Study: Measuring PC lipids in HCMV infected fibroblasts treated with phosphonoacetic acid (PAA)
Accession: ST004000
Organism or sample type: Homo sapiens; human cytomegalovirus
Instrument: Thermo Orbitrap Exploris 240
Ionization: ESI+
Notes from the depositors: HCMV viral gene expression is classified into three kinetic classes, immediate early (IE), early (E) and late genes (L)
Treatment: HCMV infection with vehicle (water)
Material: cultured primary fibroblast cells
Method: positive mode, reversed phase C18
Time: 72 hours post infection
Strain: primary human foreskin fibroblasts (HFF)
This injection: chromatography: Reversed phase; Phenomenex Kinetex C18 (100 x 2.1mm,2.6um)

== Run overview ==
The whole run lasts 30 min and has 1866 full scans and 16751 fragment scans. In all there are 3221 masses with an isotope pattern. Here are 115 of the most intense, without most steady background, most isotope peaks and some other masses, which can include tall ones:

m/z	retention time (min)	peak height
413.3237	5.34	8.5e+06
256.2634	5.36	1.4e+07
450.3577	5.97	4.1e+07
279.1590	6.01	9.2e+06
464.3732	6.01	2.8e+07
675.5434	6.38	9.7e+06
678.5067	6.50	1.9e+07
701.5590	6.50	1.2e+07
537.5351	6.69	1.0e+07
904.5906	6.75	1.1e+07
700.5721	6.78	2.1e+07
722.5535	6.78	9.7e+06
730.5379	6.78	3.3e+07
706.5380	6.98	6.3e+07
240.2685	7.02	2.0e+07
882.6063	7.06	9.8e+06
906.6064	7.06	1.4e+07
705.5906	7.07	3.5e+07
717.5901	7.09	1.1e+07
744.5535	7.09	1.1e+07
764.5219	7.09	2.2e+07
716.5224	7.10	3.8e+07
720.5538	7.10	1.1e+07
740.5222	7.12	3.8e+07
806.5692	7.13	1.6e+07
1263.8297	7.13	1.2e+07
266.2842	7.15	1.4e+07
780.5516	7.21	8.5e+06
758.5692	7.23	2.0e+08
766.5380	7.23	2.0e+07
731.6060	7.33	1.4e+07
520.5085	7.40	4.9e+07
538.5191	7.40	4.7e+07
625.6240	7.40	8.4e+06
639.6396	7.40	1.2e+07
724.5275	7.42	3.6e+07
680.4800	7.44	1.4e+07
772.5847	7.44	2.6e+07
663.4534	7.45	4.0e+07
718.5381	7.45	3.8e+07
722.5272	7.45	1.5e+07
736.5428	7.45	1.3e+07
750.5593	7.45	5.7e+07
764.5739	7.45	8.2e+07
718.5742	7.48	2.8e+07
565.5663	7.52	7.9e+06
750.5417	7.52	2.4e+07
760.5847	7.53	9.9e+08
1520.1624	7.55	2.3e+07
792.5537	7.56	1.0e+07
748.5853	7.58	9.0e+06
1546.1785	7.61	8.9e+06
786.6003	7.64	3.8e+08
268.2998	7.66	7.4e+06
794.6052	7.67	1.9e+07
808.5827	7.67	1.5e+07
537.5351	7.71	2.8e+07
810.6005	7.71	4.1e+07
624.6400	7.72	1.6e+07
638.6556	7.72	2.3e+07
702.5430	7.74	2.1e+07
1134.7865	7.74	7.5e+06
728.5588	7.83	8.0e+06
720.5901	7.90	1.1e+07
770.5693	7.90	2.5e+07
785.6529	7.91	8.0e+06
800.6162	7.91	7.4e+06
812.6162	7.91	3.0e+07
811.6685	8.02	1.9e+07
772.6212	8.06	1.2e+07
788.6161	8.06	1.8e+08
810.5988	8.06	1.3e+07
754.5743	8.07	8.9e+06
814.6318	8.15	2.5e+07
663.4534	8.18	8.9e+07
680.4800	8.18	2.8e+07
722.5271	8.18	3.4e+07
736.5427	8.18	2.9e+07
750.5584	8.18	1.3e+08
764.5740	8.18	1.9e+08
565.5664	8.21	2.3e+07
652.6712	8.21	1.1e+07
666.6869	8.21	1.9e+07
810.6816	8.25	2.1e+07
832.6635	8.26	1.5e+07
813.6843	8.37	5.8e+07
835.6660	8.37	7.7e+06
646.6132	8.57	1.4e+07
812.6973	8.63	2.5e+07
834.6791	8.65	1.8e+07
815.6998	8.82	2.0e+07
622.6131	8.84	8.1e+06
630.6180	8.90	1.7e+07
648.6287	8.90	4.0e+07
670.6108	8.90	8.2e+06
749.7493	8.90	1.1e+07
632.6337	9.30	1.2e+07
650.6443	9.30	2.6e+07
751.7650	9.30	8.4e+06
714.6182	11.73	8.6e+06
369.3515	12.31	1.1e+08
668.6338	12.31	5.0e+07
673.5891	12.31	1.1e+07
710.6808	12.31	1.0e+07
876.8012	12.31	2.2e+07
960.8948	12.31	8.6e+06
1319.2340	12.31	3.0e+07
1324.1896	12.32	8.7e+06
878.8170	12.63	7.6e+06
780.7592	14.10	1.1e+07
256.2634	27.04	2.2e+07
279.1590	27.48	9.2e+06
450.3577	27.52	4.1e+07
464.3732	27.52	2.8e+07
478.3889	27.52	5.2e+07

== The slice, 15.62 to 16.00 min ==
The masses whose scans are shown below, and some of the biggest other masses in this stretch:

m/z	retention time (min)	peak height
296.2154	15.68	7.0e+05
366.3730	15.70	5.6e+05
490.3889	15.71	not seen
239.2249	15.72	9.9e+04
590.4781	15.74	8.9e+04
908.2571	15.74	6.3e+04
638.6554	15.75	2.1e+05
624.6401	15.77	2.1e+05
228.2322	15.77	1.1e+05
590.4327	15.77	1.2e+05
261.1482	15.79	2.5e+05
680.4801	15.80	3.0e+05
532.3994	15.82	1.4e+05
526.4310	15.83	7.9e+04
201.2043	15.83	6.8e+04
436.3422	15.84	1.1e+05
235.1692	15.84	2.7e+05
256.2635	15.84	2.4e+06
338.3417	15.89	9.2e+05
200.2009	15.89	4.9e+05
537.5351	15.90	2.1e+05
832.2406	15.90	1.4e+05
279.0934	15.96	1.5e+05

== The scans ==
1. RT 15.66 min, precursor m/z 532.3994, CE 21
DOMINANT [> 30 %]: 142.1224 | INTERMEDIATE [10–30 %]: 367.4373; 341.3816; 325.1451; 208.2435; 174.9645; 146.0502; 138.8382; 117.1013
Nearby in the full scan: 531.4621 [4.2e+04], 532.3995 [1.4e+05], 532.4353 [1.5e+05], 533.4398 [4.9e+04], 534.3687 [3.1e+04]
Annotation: Best ion formula, uncertain: C32H54NO5+. This scan alone may not settle the call. Much of the strong signal is not assigned to this ion. The spectrum may be mixed.

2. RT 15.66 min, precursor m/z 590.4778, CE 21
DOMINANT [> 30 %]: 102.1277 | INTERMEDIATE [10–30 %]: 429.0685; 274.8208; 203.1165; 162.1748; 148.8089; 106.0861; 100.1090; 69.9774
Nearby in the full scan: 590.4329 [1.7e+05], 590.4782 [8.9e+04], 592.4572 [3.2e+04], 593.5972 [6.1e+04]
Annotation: Candidate ion formulas, none certain: C36H64NO5+, score 0.09. The spectrum may be mixed.

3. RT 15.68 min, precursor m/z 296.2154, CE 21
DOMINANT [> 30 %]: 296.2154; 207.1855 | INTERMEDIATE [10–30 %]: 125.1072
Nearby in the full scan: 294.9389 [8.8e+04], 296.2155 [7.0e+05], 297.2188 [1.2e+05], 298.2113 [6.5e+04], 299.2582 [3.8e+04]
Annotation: C16H30N3S+ fits the precursor's mass; [M+H]+ of C16H29N3S. Structure not assigned.
Peak assignments:
  125.1072 = C7H13N2+
  207.1855 = C13H23N2+
  296.2154 = C16H30N3S+ (precursor)

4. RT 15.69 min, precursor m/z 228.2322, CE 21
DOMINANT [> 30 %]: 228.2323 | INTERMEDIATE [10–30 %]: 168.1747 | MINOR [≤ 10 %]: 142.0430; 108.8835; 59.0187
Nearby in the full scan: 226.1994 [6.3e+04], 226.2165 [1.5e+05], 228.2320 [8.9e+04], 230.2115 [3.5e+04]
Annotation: Likely formula C14H29NO ([M+H]+, ion C14H30NO+).
Peak assignments:
  168.1747 = C11H22N+
  228.2323 = C14H30NO+ (precursor)

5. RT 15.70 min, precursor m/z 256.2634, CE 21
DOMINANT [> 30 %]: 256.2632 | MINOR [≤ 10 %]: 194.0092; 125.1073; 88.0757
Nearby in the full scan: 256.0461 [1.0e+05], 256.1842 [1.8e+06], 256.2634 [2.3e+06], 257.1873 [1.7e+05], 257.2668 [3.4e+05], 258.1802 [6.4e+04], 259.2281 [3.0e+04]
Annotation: Composition C16H34NO+; not identified further. May be an in-source fragment.

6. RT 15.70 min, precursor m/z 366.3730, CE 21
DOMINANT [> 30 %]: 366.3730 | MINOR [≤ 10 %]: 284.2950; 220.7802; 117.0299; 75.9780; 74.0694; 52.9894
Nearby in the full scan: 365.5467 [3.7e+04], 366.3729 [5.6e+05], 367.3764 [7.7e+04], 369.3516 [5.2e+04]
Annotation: Best ion formula, uncertain: C24H48NO+.
Peak assignments:
  284.2950 = C18H38NO+
  366.3730 = C24H48NO+ (precursor)
Structure candidates for C24H47NO [M+H]+, most likely first:
  N-cyclohexyloctadecanamide, CCCCCCCCCCCCCCCCCC(=O)NC1CCCCC1 (0.12)
  other (0.88)

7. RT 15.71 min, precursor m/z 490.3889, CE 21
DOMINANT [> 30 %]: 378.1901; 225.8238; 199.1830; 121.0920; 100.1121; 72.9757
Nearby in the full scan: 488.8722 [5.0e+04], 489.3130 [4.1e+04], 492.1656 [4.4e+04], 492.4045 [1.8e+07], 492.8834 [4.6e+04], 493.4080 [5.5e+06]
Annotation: Best ion formula, uncertain: C30H52NO4+. Much of the strong signal is not assigned to this ion.

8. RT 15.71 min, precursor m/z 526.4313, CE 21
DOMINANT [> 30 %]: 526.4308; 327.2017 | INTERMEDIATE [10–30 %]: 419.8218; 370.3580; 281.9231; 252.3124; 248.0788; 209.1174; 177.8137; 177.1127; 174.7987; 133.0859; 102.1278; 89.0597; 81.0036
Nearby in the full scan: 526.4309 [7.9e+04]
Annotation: Composition C27H60NO8+; not identified further. This scan alone may not settle the call.
Peak assignments:
  209.1174 = C12H17O3+
  327.2017 = C14H31O8+
  526.4308 = C27H60NO8+ (precursor)

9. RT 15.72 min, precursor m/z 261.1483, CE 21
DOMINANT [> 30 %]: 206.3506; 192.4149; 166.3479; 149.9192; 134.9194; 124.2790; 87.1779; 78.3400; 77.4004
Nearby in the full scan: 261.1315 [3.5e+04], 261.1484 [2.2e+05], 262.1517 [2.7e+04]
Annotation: Best ion formula, uncertain: C16H21O3+. This scan alone may not settle the call. Much of the strong signal is not assigned to this ion.

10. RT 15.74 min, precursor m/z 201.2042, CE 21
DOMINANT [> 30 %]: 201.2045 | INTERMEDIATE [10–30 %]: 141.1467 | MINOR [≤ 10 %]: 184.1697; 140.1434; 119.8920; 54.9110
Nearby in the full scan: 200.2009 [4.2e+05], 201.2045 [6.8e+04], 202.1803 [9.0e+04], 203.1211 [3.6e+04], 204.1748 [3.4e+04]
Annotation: Composition C12H26NO+; not identified further. What was isolated is the M+1 isotope of that ion.

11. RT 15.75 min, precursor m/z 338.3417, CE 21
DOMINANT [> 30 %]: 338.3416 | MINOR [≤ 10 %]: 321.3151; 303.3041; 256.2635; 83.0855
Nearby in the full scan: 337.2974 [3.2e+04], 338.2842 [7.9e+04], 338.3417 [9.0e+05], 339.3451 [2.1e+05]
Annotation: Likely formula C22H43NO ([M+H]+, ion C22H44NO+).
Peak assignments:
  83.0855 = C6H11+
  256.2635 = C16H34NO+
  303.3041 = C22H39+
  321.3151 = C22H41O+
  338.3416 = C22H44NO+ (precursor)
Structure candidates for C22H43NO [M+H]+, most likely first:
  N-cyclohexylhexadecanamide, CCCCCCCCCCCCCCCC(=O)NC1CCCCC1 (0.11)
  other (0.89)

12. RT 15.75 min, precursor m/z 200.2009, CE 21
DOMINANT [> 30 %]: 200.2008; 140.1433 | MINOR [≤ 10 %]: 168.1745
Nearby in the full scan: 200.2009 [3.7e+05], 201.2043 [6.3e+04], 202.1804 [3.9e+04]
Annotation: Likely formula C12H25NO ([M+H]+, ion C12H26NO+).
Peak assignments:
  140.1433 = C9H18N+
  200.2008 = C12H26NO+ (precursor)

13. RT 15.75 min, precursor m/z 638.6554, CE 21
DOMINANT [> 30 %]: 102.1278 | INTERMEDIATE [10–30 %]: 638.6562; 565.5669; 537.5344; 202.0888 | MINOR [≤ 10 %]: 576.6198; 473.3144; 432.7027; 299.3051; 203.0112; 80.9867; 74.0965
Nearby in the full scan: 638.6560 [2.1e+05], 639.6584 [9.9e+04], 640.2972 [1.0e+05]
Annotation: Candidate ion formulas, none certain: C40H84N3O2+, score 0.59. Under C40H84N3O2+: assigned ions: 576.6198 C38H78N3+, 565.5669 C36H73N2O2+, 537.5344 C34H69N2O2+, 299.3051 C18H39N2O+, 102.1278 C6H16N+, 74.0965 C4H12N+.

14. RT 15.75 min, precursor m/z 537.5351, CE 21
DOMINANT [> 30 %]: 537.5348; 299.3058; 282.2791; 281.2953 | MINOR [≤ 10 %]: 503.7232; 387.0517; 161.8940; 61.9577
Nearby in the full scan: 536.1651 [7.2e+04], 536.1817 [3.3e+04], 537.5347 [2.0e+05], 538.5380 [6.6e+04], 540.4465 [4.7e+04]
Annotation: Likely N-[2-(hexadecanoylamino)ethyl]hexadecanamide, CCCCCCCCCCCCCCCC(=O)NCCNC(=O)CCCCCCCCCCCCCCC or a close isomer (C34H68N2O2, [M+H]+).
Peak assignments:
  281.2953 = C18H37N2+
  282.2791 = C18H36NO+
  299.3058 = C18H39N2O+
  537.5348 = C34H69N2O2+ (precursor)

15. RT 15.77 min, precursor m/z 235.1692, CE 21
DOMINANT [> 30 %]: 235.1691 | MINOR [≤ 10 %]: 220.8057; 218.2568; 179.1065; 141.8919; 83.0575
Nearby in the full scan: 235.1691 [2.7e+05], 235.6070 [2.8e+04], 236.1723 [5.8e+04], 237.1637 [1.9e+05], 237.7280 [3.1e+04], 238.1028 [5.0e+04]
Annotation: Best ion formula, uncertain: C15H23O2+.

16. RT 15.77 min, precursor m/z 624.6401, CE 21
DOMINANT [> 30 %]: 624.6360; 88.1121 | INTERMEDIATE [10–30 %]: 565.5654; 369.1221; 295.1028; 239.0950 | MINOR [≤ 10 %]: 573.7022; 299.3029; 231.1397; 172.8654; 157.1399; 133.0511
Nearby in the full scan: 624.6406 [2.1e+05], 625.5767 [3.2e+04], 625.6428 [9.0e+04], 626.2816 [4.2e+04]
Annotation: Candidate ion formulas, none certain: C39H82N3O2+, score 0.14. Mass differences fit C3H9N to 565.5654.

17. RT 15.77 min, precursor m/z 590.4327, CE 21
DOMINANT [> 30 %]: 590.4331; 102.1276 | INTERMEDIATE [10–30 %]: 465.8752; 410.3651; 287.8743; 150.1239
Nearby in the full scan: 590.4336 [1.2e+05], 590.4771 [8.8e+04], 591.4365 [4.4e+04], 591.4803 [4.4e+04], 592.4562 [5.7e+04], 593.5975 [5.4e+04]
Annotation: Unassigned.

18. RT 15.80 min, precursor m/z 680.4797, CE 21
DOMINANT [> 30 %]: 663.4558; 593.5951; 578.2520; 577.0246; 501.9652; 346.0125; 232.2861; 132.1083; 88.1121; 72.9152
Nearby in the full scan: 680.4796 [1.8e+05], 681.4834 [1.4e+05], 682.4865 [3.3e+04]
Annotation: Composition C42H67NO4P+; not identified further. This ion alone may not settle the call. Much of the strong signal is not assigned to this ion.

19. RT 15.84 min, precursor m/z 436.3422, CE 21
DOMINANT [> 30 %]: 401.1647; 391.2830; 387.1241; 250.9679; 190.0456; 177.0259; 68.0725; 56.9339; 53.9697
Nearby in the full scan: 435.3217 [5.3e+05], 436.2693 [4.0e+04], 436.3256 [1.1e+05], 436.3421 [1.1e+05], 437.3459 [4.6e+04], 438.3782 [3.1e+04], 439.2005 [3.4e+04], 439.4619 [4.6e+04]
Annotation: Best ion formula, uncertain: C26H46NO4+. Much of the strong signal is not assigned to this ion. The spectrum may be mixed.

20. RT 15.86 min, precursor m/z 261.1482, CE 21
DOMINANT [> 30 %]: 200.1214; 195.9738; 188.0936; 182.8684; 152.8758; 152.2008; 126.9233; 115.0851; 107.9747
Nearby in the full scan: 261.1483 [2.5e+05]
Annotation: Best ion formula, uncertain: C16H21O3+. This scan alone may not settle the call.

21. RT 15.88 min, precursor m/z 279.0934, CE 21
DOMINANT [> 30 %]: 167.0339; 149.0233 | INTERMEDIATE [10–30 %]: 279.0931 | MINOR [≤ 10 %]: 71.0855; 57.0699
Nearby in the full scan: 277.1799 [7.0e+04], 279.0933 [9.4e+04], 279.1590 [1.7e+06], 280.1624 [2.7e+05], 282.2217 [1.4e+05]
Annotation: No annotation. The spectrum may be mixed.

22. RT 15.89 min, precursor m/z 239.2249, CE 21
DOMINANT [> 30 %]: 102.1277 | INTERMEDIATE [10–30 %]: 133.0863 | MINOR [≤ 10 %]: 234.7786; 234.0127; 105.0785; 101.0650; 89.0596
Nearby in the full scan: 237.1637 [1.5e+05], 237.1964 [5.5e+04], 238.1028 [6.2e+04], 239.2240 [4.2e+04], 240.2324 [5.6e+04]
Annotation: Not annotated.

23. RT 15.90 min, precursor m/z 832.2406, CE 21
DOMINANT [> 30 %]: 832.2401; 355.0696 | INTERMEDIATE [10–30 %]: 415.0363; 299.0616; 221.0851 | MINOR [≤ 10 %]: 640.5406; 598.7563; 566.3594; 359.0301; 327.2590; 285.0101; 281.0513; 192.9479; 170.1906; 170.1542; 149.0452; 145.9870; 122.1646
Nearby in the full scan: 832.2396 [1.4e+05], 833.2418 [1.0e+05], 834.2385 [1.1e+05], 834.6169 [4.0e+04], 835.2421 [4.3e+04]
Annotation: Unassigned.

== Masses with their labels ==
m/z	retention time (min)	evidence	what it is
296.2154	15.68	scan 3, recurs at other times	probably C16H29N3S [M+H]+ (perhaps background, or a peak's tail)
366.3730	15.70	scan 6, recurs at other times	tentatively C24H48NO+ (perhaps background, or a peak's tail)
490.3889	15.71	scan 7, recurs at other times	tentatively C30H52NO4+ (the spectrum may be mixed) (not in the survey scan, so doubtful) (perhaps background, or a peak's tail)
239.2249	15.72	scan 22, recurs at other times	no label (perhaps background, or a peak's tail)
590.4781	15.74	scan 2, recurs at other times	no label (perhaps background, or a peak's tail)
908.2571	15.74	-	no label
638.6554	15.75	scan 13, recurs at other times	no label (perhaps background, or a peak's tail)
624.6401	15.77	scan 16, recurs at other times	no label (perhaps background, or a peak's tail)
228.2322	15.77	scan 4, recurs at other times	probably C14H29NO [M+H]+ (perhaps background, or a peak's tail)
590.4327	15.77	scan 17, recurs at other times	no label (perhaps background, or a peak's tail)
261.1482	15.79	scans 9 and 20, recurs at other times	tentatively C16H21O3+ (the spectrum may be mixed) (perhaps background, or a peak's tail)
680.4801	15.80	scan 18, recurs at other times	probably C42H67NO4P+ (the spectrum may be mixed) (perhaps background, or a peak's tail)
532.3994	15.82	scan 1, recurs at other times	tentatively C32H54NO5+ (the spectrum may be mixed) (perhaps background, or a peak's tail)
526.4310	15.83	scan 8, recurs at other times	probably C27H60NO8+ (perhaps background, or a peak's tail)
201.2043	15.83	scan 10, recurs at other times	perhaps an isotope peak of C12H26NO+ (perhaps background, or a peak's tail)
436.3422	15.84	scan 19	tentatively C26H46NO4+ (the spectrum may be mixed)
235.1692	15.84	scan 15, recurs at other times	tentatively C15H23O2+ (perhaps background, or a peak's tail)
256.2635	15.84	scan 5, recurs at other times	probably C16H34NO+ (perhaps background, or a peak's tail)
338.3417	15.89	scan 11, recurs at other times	probably C22H43NO [M+H]+ (perhaps background, or a peak's tail)
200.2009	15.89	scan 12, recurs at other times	probably C12H25NO [M+H]+ (perhaps background, or a peak's tail)
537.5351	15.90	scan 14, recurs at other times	likely N-[2-(hexadecanoylamino)ethyl]hexadecanamide or an isomer, C34H68N2O2 [M+H]+, usually a lab contaminant (perhaps background, or a peak's tail)
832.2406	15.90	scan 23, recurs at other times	no label (perhaps background, or a peak's tail)
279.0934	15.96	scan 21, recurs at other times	no label (perhaps background, or a peak's tail)